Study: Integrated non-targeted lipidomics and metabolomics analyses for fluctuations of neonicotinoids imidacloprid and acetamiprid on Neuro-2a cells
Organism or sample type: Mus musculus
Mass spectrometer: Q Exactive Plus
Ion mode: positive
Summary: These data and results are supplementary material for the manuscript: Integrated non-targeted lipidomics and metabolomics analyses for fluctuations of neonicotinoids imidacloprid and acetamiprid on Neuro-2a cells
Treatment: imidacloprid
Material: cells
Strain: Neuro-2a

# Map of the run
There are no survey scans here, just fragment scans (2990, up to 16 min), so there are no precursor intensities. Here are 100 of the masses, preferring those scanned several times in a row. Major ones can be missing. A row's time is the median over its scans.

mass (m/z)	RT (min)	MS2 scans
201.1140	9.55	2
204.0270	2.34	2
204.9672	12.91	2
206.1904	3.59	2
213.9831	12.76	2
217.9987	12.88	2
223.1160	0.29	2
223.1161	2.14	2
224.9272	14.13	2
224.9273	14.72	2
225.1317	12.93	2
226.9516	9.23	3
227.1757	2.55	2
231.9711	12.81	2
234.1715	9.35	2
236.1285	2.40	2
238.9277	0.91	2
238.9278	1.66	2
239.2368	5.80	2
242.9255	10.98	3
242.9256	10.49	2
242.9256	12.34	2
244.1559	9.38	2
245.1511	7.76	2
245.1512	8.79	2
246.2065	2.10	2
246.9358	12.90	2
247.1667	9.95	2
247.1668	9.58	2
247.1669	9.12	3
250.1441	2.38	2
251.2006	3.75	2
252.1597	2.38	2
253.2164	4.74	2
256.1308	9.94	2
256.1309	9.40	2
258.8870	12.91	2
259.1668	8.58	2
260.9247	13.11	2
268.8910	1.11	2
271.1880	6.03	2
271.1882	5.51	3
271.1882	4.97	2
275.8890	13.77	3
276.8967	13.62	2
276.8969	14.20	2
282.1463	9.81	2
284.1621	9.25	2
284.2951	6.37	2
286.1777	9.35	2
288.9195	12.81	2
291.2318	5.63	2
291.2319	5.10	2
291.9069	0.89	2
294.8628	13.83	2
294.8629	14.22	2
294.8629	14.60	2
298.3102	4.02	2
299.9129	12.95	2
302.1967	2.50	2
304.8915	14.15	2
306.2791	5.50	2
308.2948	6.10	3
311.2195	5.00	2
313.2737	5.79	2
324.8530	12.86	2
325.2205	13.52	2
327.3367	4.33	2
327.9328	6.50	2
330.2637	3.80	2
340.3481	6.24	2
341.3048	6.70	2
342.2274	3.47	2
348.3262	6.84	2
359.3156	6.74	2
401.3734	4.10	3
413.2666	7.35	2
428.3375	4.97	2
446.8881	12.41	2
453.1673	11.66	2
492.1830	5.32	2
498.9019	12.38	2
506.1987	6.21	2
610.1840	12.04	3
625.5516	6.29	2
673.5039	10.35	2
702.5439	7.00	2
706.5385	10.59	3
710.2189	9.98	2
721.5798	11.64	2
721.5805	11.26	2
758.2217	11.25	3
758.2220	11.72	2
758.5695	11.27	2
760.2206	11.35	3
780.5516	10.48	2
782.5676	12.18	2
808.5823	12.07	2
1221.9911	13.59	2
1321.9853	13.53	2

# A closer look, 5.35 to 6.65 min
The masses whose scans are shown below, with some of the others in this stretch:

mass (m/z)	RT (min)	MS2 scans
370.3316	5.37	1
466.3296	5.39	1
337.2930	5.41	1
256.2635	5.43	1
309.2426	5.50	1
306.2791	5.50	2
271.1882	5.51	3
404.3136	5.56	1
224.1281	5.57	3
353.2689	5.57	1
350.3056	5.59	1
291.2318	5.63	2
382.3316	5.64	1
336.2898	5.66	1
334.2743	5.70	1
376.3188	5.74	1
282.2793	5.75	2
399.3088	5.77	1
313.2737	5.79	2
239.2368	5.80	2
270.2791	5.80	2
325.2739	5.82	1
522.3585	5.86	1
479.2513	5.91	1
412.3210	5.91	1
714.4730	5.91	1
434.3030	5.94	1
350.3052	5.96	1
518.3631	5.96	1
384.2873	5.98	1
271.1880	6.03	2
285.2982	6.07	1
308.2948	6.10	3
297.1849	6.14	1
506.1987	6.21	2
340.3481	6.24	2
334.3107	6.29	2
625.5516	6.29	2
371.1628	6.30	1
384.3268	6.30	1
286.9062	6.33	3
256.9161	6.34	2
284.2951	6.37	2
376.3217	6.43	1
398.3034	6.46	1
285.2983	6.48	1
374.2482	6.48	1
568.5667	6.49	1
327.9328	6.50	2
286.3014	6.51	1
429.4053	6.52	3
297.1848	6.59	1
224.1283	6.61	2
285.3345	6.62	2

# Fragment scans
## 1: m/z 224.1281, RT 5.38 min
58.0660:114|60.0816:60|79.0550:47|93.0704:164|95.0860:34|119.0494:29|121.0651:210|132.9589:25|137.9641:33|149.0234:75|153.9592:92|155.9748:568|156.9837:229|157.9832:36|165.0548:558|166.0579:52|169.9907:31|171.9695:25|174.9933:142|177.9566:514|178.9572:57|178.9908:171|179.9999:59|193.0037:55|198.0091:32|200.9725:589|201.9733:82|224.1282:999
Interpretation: Ion formula probably C12H18NO3+. Some main peaks are unassigned, so the spectrum may be mixed.

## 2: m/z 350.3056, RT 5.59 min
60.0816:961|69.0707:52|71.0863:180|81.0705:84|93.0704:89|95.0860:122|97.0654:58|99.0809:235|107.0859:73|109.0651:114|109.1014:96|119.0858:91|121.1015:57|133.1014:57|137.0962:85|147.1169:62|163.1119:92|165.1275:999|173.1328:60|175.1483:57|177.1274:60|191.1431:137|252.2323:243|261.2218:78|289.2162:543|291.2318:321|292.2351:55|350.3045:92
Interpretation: Ion formula probably C22H40NO2+.
Peak assignments: 350.3045 C22H40NO2+ precursor; 291.2318 C19H31O2+; 261.2218 C18H29O+; 252.2323 C16H30NO+; 191.1431 C13H19O+; 177.1274 C12H17O+; 175.1483 C13H19+; 173.1328 C13H17+; 165.1275 C11H17O+; 163.1119 C11H15O+; 147.1169 C11H15+; 137.0962 C9H13O+; 133.1014 C10H13+; 121.1015 C9H13+; 119.0858 C9H11+; 109.1014 C8H13+; 109.0651 C7H9O+; 107.0859 C8H11+; 99.0809 C6H11O+; 97.0654 C6H9O+; 95.0860 C7H11+; 93.0704 C7H9+; 81.0705 C6H9+; 71.0863 C5H11+; 69.0707 C5H9+; 60.0816 C3H10N+

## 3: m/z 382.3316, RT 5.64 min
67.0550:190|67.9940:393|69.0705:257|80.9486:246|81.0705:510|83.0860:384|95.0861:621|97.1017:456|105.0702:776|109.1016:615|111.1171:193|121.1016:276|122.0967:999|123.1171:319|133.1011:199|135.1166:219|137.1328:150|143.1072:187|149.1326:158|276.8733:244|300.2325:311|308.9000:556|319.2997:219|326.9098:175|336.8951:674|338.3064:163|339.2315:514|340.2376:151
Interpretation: Ion formula C23H44NO3+; adduct and structure open.
Peak assignments: 338.3064 C21H40NO2+; 319.2997 C22H39O+; 149.1326 C11H17+; 143.1072 C8H15O2+; 137.1328 C10H17+; 135.1166 C10H15+; 133.1011 C10H13+; 123.1171 C9H15+; 121.1016 C9H13+; 111.1171 C8H15+; 109.1016 C8H13+; 105.0702 C8H9+; 97.1017 C7H13+; 95.0861 C7H11+; 83.0860 C6H11+; 81.0705 C6H9+; 69.0705 C5H9+; 67.0550 C5H7+

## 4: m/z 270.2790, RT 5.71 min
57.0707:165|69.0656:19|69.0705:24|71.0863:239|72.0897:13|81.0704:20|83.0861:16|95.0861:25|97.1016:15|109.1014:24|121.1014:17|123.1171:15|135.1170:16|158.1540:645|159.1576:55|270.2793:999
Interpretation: C17H36NO+; most likely C17H35NO as [M+H]+. No structure assigned.
Peak assignments: 270.2793 C17H36NO+ precursor; 158.1540 C9H20NO+; 71.0863 C5H11+; 57.0707 C4H9+
Ranked candidates for C17H35NO [M+H]+: 0.28 N,N-bis(2-ethylhexyl)formamide, CCCCC(CC)CN(C=O)CC(CC)CCCC; 0.06 N,N-dioctylformamide, CCCCCCCCN(C=O)CCCCCCCC; 0.04 N-octylnonanamide, CCCCCCCCNC(=O)CCCCCCCC; 0.62 none of these

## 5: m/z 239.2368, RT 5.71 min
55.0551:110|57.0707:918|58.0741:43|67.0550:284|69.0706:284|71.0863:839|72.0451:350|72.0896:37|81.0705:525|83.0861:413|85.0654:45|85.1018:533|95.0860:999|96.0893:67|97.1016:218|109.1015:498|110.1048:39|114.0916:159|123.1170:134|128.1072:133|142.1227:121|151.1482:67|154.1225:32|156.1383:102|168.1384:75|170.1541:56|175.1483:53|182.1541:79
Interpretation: Ion formula C16H31O+; adduct and structure open. Class: Fatty Acyls.
Peak assignments: 151.1482 C11H19+; 123.1170 C9H15+; 109.1015 C8H13+; 97.1016 C7H13+; 95.0860 C7H11+; 85.1018 C6H13+; 85.0654 C5H9O+; 83.0861 C6H11+; 81.0705 C6H9+; 71.0863 C5H11+; 69.0706 C5H9+; 67.0550 C5H7+; 57.0707 C4H9+; 55.0551 C4H7+

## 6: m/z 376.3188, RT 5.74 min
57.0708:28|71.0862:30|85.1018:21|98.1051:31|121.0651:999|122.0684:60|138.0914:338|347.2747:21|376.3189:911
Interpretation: Ion formula C22H43NNaO2+; adduct and structure open. This ion alone may not settle the call.
Peak assignments: 376.3189 C22H43NNaO2+ precursor; 138.0914 C8H12NO+; 121.0651 C8H9O+

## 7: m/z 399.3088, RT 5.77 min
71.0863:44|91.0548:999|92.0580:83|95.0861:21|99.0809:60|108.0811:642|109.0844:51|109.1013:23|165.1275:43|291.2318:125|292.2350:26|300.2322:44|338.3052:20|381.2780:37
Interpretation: C26H40NO2+; most likely C26H39NO2 as [M+H]+. No structure assigned. The selected precursor is its M+1 isotope peak.

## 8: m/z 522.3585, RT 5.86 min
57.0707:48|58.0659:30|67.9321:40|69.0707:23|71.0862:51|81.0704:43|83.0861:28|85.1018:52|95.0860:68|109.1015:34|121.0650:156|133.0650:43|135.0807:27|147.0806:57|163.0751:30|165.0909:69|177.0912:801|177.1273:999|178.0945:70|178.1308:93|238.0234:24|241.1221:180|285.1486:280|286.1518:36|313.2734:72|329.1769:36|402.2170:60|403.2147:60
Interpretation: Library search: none. Candidate ion formulas, none certain: C33H48NO4+ 0.67. Assuming C33H48NO4+: assigned ions: 313.2734 C19H37O3+, 285.1486 C18H21O3+, 241.1221 C16H17O2+, 177.1273 C12H17O+, 177.0912 C11H13O2+, 165.0909 C10H13O2+, 147.0806 C10H11O+, 133.0650 C9H9O+, 121.0650 C8H9O+, 95.0860 C7H11+, 85.1018 C6H13+, 81.0704 C6H9+, 71.0862 C5H11+, 57.0707 C4H9+.

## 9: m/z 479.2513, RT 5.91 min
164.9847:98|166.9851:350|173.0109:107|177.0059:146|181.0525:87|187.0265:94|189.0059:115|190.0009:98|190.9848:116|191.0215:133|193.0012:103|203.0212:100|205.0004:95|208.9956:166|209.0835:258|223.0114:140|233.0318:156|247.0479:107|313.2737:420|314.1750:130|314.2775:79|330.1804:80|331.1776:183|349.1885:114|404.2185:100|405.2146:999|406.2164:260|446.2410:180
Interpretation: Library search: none. No confident formula.

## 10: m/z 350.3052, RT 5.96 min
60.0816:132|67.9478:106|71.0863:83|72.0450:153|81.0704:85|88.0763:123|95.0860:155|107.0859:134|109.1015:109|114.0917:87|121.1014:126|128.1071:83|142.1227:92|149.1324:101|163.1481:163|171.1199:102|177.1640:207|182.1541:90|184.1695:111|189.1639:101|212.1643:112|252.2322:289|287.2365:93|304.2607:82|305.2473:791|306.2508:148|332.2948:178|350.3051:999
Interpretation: Ion formula C22H40NO2+; adduct and structure open.
Peak assignments: 350.3051 C22H40NO2+ precursor; 332.2948 C22H38NO+; 305.2473 C20H33O2+; 252.2322 C16H30NO+; 212.1643 C12H22NO2+; 189.1639 C14H21+; 184.1695 C11H22NO+; 182.1541 C11H20NO+; 177.1640 C13H21+; 163.1481 C12H19+; 149.1324 C11H17+; 142.1227 C8H16NO+; 128.1071 C7H14NO+; 121.1014 C9H13+; 114.0917 C6H12NO+; 109.1015 C8H13+; 107.0859 C8H11+; 95.0860 C7H11+; 88.0763 C4H10NO+; 81.0704 C6H9+; 72.0450 C3H6NO+; 71.0863 C5H11+; 60.0816 C3H10N+

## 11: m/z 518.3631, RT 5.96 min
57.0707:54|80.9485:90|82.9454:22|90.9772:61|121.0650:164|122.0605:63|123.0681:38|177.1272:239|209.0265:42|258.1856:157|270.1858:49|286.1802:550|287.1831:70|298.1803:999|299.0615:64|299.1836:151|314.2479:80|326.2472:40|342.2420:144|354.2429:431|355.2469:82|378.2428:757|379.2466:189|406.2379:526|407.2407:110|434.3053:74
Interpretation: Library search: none. Candidate ion formulas, none certain: C34H48NO3+ 0.67. Assuming C34H48NO3+: fragment formulas: 434.3053 C29H40NO2+, 406.2379 C26H32NO3+, 378.2428 C25H32NO2+, 354.2429 C23H32NO2+, 314.2479 C21H32NO+, 298.1803 C19H24NO2+, 286.1802 C18H24NO2+, 270.1858 C18H24NO+, 258.1856 C17H24NO+, 177.1272 C12H17O+, 122.0605 C7H8NO+, 121.0650 C8H9O+, 57.0707 C4H9+.

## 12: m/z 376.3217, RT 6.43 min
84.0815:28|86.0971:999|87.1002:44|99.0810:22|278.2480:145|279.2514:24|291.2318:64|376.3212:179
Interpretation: C24H42NO2+; most likely C24H41NO2 as [M+H]+. No structure assigned.
Peak assignments: 376.3212 C24H42NO2+ precursor; 291.2318 C19H31O2+; 278.2480 C18H32NO+; 86.0971 C5H12N+

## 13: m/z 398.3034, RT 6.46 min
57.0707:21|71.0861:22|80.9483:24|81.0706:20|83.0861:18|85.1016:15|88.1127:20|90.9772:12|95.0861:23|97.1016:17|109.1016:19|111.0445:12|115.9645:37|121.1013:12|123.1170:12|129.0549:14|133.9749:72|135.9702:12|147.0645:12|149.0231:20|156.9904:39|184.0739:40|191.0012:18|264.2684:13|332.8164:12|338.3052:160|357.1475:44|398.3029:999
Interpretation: Comes out with scan 12, and together they fit one molecule, C24H41NO2, as [M+H]+ there and [M+Na]+ here. So this ion is probably C24H41NNaO2+.

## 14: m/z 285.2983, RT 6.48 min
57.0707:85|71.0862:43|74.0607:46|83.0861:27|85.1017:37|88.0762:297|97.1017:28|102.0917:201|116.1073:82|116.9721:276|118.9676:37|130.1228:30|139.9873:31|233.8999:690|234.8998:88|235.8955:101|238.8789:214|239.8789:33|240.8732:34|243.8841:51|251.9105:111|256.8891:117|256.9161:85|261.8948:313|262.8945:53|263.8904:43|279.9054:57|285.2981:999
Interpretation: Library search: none. No confident formula. Fragments with one fitting formula: 85.1017 C6H13+, 74.0607 C3H8NO+, 71.0862 C5H11+, 57.0707 C4H9+.

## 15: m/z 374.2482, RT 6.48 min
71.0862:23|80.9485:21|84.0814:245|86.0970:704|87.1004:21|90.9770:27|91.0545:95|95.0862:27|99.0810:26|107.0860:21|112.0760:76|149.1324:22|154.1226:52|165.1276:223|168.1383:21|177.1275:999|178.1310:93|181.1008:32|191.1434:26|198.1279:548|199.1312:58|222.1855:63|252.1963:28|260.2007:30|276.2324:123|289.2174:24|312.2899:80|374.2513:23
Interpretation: Ion formula probably C26H32NO+.
Peak assignments: 374.2513 C26H32NO+ precursor; 222.1855 C14H24NO+; 198.1279 C14H16N+; 177.1275 C12H17O+; 165.1276 C11H17O+; 154.1226 C9H16NO+; 112.0760 C6H10NO+; 91.0545 C7H7+; 86.0970 C5H12N+; 84.0814 C5H10N+

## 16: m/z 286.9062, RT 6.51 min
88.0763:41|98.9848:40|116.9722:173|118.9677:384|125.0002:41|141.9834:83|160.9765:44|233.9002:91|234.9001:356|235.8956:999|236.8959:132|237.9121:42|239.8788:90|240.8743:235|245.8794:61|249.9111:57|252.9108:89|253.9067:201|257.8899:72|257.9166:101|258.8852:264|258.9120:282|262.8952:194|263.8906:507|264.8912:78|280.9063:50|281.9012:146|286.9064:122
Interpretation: Reads as inorganic or metal-containing ion.

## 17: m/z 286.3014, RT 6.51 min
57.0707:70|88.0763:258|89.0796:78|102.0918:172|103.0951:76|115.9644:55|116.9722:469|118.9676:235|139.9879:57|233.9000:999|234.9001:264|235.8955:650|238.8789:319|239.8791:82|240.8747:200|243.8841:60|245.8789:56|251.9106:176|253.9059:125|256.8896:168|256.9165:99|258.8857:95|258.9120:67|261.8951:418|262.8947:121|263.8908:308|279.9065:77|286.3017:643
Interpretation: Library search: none. No confident formula. Fragments with one fitting formula: 57.0707 C4H9+.

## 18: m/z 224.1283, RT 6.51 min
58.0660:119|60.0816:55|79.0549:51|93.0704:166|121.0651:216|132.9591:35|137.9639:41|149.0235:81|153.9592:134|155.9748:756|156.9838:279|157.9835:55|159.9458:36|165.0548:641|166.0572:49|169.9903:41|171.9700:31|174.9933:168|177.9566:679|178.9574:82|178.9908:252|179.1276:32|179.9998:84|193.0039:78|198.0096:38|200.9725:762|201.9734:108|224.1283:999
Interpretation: Ion formula probably C12H18NO3+. Some main peaks are unassigned, so the spectrum may be mixed.

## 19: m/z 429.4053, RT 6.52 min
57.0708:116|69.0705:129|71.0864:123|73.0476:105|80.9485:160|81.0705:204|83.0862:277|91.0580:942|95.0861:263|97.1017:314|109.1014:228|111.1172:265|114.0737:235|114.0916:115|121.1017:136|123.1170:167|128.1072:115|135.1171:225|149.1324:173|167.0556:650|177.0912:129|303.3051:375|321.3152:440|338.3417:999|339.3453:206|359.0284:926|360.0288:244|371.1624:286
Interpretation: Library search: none. No confident formula. Fragments with one fitting formula: 149.1324 C11H17+, 135.1171 C10H15+, 128.1072 C7H14NO+, 123.1170 C9H15+, 121.1017 C9H13+, 114.0916 C6H12NO+, 111.1172 C8H15+, 109.1014 C8H13+, 97.1017 C7H13+, 95.0861 C7H11+, 83.0862 C6H11+, 81.0705 C6H9+, 71.0864 C5H11+, 69.0705 C5H9+.

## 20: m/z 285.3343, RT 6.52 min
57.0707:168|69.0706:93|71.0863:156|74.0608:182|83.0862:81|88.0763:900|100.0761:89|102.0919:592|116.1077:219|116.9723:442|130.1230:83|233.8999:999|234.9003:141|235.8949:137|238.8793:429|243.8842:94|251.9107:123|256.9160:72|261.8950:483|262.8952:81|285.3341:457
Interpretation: Reads as inorganic or metal-containing ion. A better scan would help confirm this.

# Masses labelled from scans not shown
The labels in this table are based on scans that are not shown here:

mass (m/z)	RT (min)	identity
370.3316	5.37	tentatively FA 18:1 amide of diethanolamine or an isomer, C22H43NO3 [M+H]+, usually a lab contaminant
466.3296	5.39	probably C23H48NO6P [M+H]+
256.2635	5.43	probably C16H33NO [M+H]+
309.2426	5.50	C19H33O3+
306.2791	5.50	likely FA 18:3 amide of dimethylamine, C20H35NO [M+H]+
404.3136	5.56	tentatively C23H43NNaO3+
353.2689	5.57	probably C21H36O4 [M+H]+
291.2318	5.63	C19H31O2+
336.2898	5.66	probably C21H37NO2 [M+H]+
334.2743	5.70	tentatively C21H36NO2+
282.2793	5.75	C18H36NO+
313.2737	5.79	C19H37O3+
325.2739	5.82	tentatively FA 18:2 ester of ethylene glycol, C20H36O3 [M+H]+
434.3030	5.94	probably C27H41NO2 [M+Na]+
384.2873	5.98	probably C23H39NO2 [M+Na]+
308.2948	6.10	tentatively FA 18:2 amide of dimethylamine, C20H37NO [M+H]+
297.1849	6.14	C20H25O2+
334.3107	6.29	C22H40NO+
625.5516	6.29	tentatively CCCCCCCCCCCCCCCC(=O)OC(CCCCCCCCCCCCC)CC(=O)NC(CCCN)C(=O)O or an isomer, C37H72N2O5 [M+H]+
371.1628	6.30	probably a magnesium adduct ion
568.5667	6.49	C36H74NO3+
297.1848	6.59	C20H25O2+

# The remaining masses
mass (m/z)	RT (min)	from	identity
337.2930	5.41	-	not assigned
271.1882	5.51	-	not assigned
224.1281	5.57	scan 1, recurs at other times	tentatively C12H18NO3+ (the spectrum may be mixed) (perhaps background, or a peak's tail)
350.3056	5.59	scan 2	tentatively C22H40NO2+
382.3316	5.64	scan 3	C23H44NO3+
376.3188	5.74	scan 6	probably C22H43NNaO2+
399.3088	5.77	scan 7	perhaps an isotope peak of C26H40NO2+
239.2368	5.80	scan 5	C16H31O+
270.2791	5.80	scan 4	probably C17H35NO [M+H]+
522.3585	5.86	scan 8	not assigned
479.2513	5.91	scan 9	not assigned
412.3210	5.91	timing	probably [M+H]+ of the molecule that gives 434.3030 (C27H41NO2)
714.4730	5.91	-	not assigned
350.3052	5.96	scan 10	C22H40NO2+
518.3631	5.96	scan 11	not assigned
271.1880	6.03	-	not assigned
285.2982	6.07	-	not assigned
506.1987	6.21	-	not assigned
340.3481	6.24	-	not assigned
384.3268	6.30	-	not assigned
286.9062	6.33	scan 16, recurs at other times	probably an inorganic or metal-containing ion (perhaps background, or a peak's tail)
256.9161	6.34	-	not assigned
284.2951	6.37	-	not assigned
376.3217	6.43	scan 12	probably C24H41NO2 [M+H]+
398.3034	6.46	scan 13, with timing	probably [M+Na]+ of the molecule that gives 376.3217 (C24H41NO2)
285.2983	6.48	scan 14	not assigned
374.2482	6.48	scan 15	tentatively C26H32NO+
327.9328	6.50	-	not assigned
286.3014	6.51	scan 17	not assigned
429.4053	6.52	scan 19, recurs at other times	not assigned (perhaps background, or a peak's tail)
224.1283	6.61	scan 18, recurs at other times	tentatively C12H18NO3+ (the spectrum may be mixed) (perhaps background, or a peak's tail)
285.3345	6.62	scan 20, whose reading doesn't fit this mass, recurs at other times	not assigned (perhaps background, or a peak's tail)

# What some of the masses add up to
- At 5.94 min, 2 masses probably come from one molecule, C27H41NO2: 434.3030 [M+Na]+ and 412.3210 [M+H]+.
- At 6.43 min, 2 masses probably come from one molecule, C24H41NO2: 376.3217 [M+H]+ and 398.3034 [M+Na]+.